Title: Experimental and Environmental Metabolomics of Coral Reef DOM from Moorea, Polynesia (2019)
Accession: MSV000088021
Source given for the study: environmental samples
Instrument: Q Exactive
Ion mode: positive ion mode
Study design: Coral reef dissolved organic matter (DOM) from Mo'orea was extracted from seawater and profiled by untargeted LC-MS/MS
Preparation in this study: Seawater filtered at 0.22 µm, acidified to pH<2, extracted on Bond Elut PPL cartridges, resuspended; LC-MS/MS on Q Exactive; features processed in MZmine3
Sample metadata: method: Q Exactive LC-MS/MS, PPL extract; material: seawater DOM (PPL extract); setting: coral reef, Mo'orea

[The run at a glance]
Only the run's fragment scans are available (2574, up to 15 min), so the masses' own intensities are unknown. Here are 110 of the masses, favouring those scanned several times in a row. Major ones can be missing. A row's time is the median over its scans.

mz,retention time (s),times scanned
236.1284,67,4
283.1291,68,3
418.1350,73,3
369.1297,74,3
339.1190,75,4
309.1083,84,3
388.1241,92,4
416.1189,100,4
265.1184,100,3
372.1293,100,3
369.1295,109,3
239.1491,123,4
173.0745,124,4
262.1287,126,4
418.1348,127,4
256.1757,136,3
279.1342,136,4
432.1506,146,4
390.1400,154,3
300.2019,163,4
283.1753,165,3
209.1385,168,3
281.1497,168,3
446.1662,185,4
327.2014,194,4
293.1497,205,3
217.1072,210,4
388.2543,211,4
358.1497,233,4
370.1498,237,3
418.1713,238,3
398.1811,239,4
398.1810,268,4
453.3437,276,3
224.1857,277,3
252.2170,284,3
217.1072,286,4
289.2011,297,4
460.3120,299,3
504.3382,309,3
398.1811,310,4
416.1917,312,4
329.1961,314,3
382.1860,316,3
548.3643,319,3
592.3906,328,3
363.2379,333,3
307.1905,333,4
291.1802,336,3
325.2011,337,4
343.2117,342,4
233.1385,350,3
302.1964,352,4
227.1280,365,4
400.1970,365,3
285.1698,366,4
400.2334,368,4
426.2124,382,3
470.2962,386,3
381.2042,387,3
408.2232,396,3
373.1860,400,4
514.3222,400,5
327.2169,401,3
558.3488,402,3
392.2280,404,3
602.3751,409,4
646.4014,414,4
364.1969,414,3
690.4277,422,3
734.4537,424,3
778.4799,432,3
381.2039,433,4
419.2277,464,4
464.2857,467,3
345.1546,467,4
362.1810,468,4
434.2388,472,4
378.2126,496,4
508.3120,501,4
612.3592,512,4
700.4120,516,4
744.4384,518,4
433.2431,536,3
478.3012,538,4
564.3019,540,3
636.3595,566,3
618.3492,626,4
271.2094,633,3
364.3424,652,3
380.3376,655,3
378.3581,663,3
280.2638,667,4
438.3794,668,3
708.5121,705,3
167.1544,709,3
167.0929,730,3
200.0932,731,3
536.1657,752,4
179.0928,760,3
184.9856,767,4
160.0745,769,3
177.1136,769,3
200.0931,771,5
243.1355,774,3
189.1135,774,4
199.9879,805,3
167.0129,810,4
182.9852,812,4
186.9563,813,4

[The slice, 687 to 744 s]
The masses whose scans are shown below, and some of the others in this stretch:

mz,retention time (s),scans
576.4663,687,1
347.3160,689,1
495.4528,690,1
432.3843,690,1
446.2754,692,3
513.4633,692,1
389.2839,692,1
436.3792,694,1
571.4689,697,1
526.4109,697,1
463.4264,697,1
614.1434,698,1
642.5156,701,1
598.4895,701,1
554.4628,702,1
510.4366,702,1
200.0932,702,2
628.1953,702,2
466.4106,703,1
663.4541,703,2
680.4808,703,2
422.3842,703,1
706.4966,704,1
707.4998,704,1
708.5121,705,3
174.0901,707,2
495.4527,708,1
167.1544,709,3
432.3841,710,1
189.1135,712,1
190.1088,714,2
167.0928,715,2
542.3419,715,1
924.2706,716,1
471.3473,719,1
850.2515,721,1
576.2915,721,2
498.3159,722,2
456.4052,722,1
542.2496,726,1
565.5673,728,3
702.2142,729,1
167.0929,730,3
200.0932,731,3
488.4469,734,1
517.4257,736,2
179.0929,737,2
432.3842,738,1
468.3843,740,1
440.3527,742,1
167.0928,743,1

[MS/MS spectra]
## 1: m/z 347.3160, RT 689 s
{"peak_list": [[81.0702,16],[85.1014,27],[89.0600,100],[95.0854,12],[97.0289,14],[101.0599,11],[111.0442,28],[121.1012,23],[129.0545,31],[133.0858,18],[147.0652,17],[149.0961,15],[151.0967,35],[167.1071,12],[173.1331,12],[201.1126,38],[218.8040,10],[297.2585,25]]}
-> Likely formula C20H42O4 ([M+H]+, ion C20H43O4+). Estimated probability 0.74.
Peaks: m/z 81.0702 C6H9+ | m/z 85.1014 C6H13+ | m/z 95.0854 C7H11+ | m/z 101.0599 C5H9O2+ | m/z 121.1012 C9H13+ | m/z 151.0967 C6H15O4+
Candidates for C20H42O4 [M+H]+, with the chance of each: 2-[2-(2-tetradecoxyethoxy)ethoxy]ethanol, CCCCCCCCCCCCCCOCCOCCOCCO 46% | other 54%

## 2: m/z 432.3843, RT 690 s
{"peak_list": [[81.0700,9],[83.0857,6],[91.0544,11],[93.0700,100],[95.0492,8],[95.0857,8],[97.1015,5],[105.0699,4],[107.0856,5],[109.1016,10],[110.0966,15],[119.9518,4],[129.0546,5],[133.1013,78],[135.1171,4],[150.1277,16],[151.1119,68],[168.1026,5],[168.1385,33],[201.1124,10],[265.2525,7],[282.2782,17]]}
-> Likely formula C28H49NO2 ([M+H]+, ion C28H50NO2+). Estimated probability 0.75.
Peaks: m/z 81.0700 C6H9+ | m/z 83.0857 C6H11+ | m/z 91.0544 C7H7+ | m/z 93.0700 C7H9+ | m/z 95.0492 C6H7O+ | m/z 95.0857 C7H11+ | m/z 97.1015 C7H13+ | m/z 105.0699 C8H9+ | m/z 107.0856 C8H11+ | m/z 109.1016 C8H13+ | m/z 110.0966 C7H12N+ | m/z 133.1013 C10H13+ | m/z 150.1277 C10H16N+ | m/z 151.1119 C10H15O+ | m/z 168.1026 C9H14NO2+ | m/z 168.1385 C10H18NO+ | m/z 265.2525 C18H33O+

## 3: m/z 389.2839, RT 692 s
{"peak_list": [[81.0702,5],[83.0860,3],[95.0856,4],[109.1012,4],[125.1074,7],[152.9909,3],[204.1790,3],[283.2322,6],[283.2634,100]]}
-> Best ion formula, uncertain: C28H37O+. Another ion of the same compound would help confirm this. Much of the strong signal is not assigned to this ion.

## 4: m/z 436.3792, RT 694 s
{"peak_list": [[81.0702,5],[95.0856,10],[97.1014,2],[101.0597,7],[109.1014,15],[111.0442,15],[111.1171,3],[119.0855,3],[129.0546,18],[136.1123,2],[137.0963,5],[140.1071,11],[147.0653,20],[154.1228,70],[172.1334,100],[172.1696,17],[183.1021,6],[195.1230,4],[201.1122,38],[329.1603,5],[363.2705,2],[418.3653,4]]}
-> Likely formula C27H49NO3 ([M+H]+, ion C27H50NO3+). Estimated probability 0.77.
Peaks: m/z 81.0702 C6H9+ | m/z 95.0856 C7H11+ | m/z 101.0597 C5H9O2+ | m/z 109.1014 C8H13+ | m/z 111.0442 C6H7O2+ | m/z 129.0546 C6H9O3+ | m/z 137.0963 C9H13O+ | m/z 140.1071 C8H14NO+ | m/z 154.1228 C9H16NO+ | m/z 172.1334 C9H18NO2+ | m/z 172.1696 C10H22NO+ | m/z 183.1021 C10H15O3+

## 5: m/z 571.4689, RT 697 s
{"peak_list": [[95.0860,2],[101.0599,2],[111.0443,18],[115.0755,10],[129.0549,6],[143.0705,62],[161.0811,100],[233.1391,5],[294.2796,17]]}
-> Formula only (level 4): ion C32H63N2O6+; adduct uncertain.
Peaks: m/z 111.0443 C6H7O2+ | m/z 115.0755 C6H11O2+ | m/z 129.0549 C6H9O3+ | m/z 143.0705 C7H11O3+ | m/z 161.0811 C7H13O4+ | m/z 233.1391 C11H21O5+ | m/z 294.2796 C19H36NO+

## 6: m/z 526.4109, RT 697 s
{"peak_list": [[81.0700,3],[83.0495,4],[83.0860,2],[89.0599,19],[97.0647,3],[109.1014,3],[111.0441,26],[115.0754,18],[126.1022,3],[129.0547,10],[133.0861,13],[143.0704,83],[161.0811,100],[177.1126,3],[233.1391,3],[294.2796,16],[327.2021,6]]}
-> The ion is C30H56NO6+. Another ion of the same compound would help confirm this. Estimated probability 0.93.
Peaks: m/z 83.0495 C5H7O+ | m/z 111.0441 C6H7O2+ | m/z 115.0754 C6H11O2+ | m/z 129.0547 C6H9O3+ | m/z 143.0704 C7H11O3+ | m/z 161.0811 C7H13O4+ | m/z 294.2796 C19H36NO+

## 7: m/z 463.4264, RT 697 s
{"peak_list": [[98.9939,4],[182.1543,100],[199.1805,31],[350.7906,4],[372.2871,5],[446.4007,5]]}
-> The ion is C29H55N2O2+. Estimated probability 0.99.
Peaks: m/z 182.1543 C11H20NO+ | m/z 199.1805 C11H23N2O+ | m/z 446.4007 C29H52NO2+ (NH3 lost)

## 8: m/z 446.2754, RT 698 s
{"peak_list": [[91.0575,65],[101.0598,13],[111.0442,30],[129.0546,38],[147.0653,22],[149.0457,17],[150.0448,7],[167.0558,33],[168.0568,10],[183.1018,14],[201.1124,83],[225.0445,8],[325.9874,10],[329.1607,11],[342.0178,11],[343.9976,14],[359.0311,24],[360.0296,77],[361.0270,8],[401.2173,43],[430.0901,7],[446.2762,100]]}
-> Best ion formula, uncertain: C22H40NO8+. Estimated probability 0.77.
Peaks: m/z 101.0598 C5H9O2+ | m/z 111.0442 C6H7O2+ | m/z 129.0546 C6H9O3+ | m/z 147.0653 C6H11O4+ | m/z 167.0558 C5H11O6+ | m/z 183.1018 C10H15O3+ | m/z 201.1124 C10H17O4+ | m/z 329.1607 C16H25O7+ | m/z 401.2173 C20H33O8+ (C2H7N lost) | m/z 446.2762 C22H40NO8+ (precursor)

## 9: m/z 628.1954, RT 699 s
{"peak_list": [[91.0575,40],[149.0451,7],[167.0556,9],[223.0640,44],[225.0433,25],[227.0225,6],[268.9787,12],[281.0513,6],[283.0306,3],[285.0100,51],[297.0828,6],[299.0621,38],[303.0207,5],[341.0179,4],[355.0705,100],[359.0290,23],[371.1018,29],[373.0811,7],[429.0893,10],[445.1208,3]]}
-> Reads as siloxane background ion. Estimated probability 0.95.

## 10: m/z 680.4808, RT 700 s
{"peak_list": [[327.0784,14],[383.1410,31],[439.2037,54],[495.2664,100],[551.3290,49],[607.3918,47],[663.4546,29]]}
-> [M+NH4]+ of C42H63O4P, probably Tris(2,4-di-tert-butylphenyl)phosphate, CC(C)(C)c1ccc(OP(=O)(Oc2ccc(C(C)(C)C)cc2C(C)(C)C)Oc2ccc(C(C)(C)C)cc2C(C)(C)C)c(C(C)(C)C)c1. Estimated probability 0.84. Class: Organic phosphoric acids and derivatives.
Peaks: m/z 327.0784 C18H16O4P+ | m/z 383.1410 C22H24O4P+ | m/z 439.2037 C26H32O4P+ | m/z 495.2664 C30H40O4P+ | m/z 551.3290 C34H48O4P+ | m/z 607.3918 C38H56O4P+ (C4H11N lost) | m/z 663.4546 C42H64O4P+ (NH3 lost)
Candidates for C42H63O4P [M+NH4]+, with the chance of each: Tris(2,4-di-tert-butylphenyl)phosphate, CC(C)(C)c1ccc(OP(=O)(Oc2ccc(C(C)(C)C)cc2C(C)(C)C)Oc2ccc(C(C)(C)C)cc2C(C)(C)C)c(C(C)(C)C)c1 84% | other 16%

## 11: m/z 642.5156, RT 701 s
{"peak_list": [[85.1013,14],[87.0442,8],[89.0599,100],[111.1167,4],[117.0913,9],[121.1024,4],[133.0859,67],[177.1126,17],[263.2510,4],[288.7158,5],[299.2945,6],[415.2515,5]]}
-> Likely formula C33H68O10 ([M+NH4]+, ion C33H72NO10+). Estimated probability 0.97. Class: Organooxygen compounds.
Peaks: m/z 85.1013 C6H13+ | m/z 87.0442 C4H7O2+ | m/z 89.0599 C4H9O2+ | m/z 111.1167 C8H15+ | m/z 117.0913 C6H13O2+ | m/z 133.0859 C6H13O3+ | m/z 177.1126 C8H17O4+ | m/z 299.2945 C19H39O2+
Candidates for C33H68O10 [M+NH4]+, with the chance of each: CCCCCCCCCCCCCCCOCCOCCOCCOCCOCCOCCOCCOCCOCCO 51% | other 49%

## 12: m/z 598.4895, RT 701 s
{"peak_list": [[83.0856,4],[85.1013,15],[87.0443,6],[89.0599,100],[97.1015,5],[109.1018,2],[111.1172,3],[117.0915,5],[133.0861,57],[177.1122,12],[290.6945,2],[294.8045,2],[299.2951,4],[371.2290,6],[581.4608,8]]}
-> [M+NH4]+ of C31H64O9; a weak lead is CCCCCCCCCCCCCCCOCCOCCOCCOCCOCCOCCOCCOCCO or something close to it. Estimated probability 0.68. Class: Organooxygen compounds.
Peaks: m/z 83.0856 C6H11+ | m/z 85.1013 C6H13+ | m/z 87.0443 C4H7O2+ | m/z 97.1015 C7H13+ | m/z 117.0915 C6H13O2+ | m/z 371.2290 C16H35O9+

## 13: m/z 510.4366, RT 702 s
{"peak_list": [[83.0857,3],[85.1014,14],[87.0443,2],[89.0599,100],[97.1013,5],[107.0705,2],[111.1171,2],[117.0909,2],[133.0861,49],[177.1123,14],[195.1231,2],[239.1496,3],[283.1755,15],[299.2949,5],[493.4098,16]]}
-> [M+NH4]+ of C27H56O7; a weak lead is CCCCCCCCCCCCCCCOCCOCCOCCOCCOCCOCCO or something close to it. Estimated probability 0.51. Class: Organooxygen compounds.
Peaks: m/z 85.1014 C6H13+ | m/z 97.1013 C7H13+ | m/z 283.1755 C12H27O7+ | m/z 493.4098 C27H57O7+ (NH3 lost)

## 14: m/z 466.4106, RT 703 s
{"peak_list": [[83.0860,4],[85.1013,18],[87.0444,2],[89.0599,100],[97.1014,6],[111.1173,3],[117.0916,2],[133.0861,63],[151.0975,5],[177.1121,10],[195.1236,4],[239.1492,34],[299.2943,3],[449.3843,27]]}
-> [M+NH4]+ of C25H52O6; a weak lead is CCCCCCCCCCCCCCCOCCOCCOCCOCCOCCO or something close to it. Estimated probability 0.54. Class: Organooxygen compounds.
Peaks: m/z 85.1013 C6H13+ | m/z 97.1014 C7H13+ | m/z 151.0975 C6H15O4+ | m/z 195.1236 C8H19O5+ | m/z 239.1492 C10H23O6+ | m/z 449.3843 C25H53O6+ (NH3 lost)

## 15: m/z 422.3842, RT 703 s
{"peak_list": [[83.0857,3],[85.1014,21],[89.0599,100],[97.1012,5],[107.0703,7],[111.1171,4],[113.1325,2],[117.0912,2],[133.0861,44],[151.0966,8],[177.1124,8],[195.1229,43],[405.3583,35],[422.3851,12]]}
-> [M+NH4]+ of C23H48O5; a weak lead is 2-[2-[2-(2-pentadecoxyethoxy)ethoxy]ethoxy]ethanol, CCCCCCCCCCCCCCCOCCOCCOCCOCCO or something close to it. Estimated probability 0.52. Class: Organooxygen compounds.
Peaks: m/z 85.1014 C6H13+ | m/z 97.1012 C7H13+ | m/z 107.0703 C4H11O3+ | m/z 151.0966 C6H15O4+ | m/z 195.1229 C8H19O5+ | m/z 405.3583 C23H49O5+ (NH3 lost) | m/z 422.3851 C23H52NO5+ (precursor)

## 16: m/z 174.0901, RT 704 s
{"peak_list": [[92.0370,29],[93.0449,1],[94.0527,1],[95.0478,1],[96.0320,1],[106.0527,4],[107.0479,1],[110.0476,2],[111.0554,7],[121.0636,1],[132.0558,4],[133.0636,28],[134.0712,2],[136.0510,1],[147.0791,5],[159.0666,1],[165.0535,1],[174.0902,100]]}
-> Neutral losses: HCN to 147.0791. Small ions: 134.0712 C7H8N3+, 132.0558 C7H6N3+.

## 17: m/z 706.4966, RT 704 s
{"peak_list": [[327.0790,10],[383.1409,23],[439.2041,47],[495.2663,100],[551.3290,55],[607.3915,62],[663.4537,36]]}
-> Formula candidates: C44H69NO4P+ 0.14.

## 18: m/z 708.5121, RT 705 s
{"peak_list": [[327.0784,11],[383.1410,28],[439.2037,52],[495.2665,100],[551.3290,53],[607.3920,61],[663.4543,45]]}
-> Reads as siloxane background ion. This scan alone may not settle the call. Estimated probability 0.93.

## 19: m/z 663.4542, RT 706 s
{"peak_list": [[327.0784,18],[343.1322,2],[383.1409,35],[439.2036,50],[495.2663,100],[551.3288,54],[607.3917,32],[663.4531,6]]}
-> Elutes with scan 10, and the two masses fit one molecule, C42H63O4P, as [M+NH4]+ there and [M+H]+ here. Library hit: Tris(2,4-di-tert-butylphenyl)phosphate; C42H63O4P; [M+H]+; CC(C)(C)c1ccc(OP(=O)(Oc2ccc(C(C)(C)C)cc2C(C)(C)C)Oc2ccc(C(C)(C)C)cc2C(C)(C)C)c(C(C)(C)C)c1. Isomers are not excluded. Class: Organic phosphoric acids and derivatives.
Peaks: m/z 383.1409 C22H24O4P+ | m/z 439.2036 C26H32O4P+ | m/z 495.2663 C30H40O4P+ | m/z 551.3288 C34H48O4P+ | m/z 607.3917 C38H56O4P+ (C4H8 lost) | m/z 663.4531 C42H64O4P+ (precursor)

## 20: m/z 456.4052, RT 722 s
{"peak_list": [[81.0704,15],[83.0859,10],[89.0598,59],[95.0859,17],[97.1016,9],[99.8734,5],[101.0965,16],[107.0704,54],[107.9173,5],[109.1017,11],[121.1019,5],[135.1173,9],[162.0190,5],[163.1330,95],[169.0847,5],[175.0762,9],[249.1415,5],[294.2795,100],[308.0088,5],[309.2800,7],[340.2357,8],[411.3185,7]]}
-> Best ion formula, uncertain: C27H54NO4+. Estimated probability 0.81.
Peaks: m/z 81.0704 C6H9+ | m/z 83.0859 C6H11+ | m/z 95.0859 C7H11+ | m/z 97.1016 C7H13+ | m/z 101.0965 C6H13O+ | m/z 107.0704 C4H11O3+ | m/z 109.1017 C8H13+ | m/z 121.1019 C9H13+ | m/z 135.1173 C10H15+ | m/z 163.1330 C8H19O3+ | m/z 294.2795 C19H36NO+ | m/z 309.2800 C20H37O2+

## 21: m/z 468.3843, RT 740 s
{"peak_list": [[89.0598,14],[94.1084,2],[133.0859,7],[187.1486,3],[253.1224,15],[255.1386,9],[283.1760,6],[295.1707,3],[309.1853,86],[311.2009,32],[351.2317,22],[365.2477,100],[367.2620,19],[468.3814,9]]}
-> The ion is C31H50NO2+. This scan alone may not settle the call. Much of the strong signal is not assigned to this ion.

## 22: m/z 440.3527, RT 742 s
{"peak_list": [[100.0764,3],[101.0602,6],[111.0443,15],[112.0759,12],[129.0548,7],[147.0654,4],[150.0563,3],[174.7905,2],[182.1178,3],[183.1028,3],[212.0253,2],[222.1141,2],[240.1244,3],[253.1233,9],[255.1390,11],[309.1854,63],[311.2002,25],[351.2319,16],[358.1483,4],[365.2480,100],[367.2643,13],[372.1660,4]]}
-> Small ions: 129.0548 C6H9O3+, 112.0759 C6H10NO+, 111.0443 C6H7O2+, 101.0602 C5H9O2+. Formula candidates: C29H46NO2+ 0.26.

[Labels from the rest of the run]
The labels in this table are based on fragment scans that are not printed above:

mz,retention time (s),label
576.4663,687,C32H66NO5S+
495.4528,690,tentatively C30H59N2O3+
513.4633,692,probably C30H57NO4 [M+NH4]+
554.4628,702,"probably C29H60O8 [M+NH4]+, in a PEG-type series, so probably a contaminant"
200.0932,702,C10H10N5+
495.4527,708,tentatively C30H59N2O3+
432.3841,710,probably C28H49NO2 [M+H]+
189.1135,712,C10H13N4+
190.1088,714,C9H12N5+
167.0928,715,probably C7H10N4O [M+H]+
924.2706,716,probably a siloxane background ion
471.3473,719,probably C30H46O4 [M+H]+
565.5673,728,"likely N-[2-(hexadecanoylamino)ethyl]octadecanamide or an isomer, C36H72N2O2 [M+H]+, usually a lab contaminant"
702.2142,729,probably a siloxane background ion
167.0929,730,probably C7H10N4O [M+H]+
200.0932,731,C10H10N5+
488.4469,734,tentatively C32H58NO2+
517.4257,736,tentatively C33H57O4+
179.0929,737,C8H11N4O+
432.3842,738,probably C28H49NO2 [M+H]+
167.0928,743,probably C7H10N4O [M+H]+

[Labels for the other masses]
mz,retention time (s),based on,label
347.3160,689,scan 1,probably C20H42O4 [M+H]+
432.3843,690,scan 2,probably C28H49NO2 [M+H]+
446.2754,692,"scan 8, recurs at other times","tentatively C22H40NO8+ (perhaps background, or a peak's tail)"
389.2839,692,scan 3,tentatively C28H37O+ (the spectrum may be mixed)
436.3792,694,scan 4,probably C27H49NO3 [M+H]+
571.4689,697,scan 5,C32H63N2O6+
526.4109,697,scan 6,probably C30H56NO6+
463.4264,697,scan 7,C29H55N2O2+
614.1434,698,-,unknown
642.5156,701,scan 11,"probably C33H68O10 [M+NH4]+, in a PEG-type series, so probably a contaminant"
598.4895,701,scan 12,"tentatively CCCCCCCCCCCCCCCOCCOCCOCCOCCOCCOCCOCCOCCO or an isomer, C31H64O9 [M+NH4]+, usually a lab contaminant"
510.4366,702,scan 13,"tentatively CCCCCCCCCCCCCCCOCCOCCOCCOCCOCCOCCO or an isomer, C27H56O7 [M+NH4]+, usually a lab contaminant"
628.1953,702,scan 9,probably a siloxane background ion
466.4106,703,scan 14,"tentatively CCCCCCCCCCCCCCCOCCOCCOCCOCCOCCO or an isomer, C25H52O6 [M+NH4]+, usually a lab contaminant"
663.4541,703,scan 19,"putatively Tris(2,4-di-tert-butylphenyl)phosphate, C42H63O4P [M+H]+, usually a lab contaminant"
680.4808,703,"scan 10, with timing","probably [M+NH4]+ of the molecule that gives 663.4541 (putatively Tris(2,4-di-tert-butylphenyl)phosphate), usually a lab contaminant"
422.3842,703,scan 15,"tentatively 2-[2-[2-(2-pentadecoxyethoxy)ethoxy]ethoxy]ethanol or an isomer, C23H48O5 [M+NH4]+, usually a lab contaminant"
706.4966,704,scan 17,unknown
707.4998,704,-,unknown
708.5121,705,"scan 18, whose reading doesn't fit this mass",unknown
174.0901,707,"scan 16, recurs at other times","unknown (perhaps background, or a peak's tail)"
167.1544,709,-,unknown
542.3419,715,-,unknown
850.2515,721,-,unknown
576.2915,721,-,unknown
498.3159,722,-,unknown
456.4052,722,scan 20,tentatively C27H54NO4+
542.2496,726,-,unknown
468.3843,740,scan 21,probably C31H50NO2+ (the spectrum may be mixed)
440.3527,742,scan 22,unknown

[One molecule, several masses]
- At 703 s, 2 masses probably come from one molecule, putatively Tris(2,4-di-tert-butylphenyl)phosphate (C42H63O4P), usually a lab contaminant: 663.4541 [M+H]+ and 680.4808 [M+NH4]+.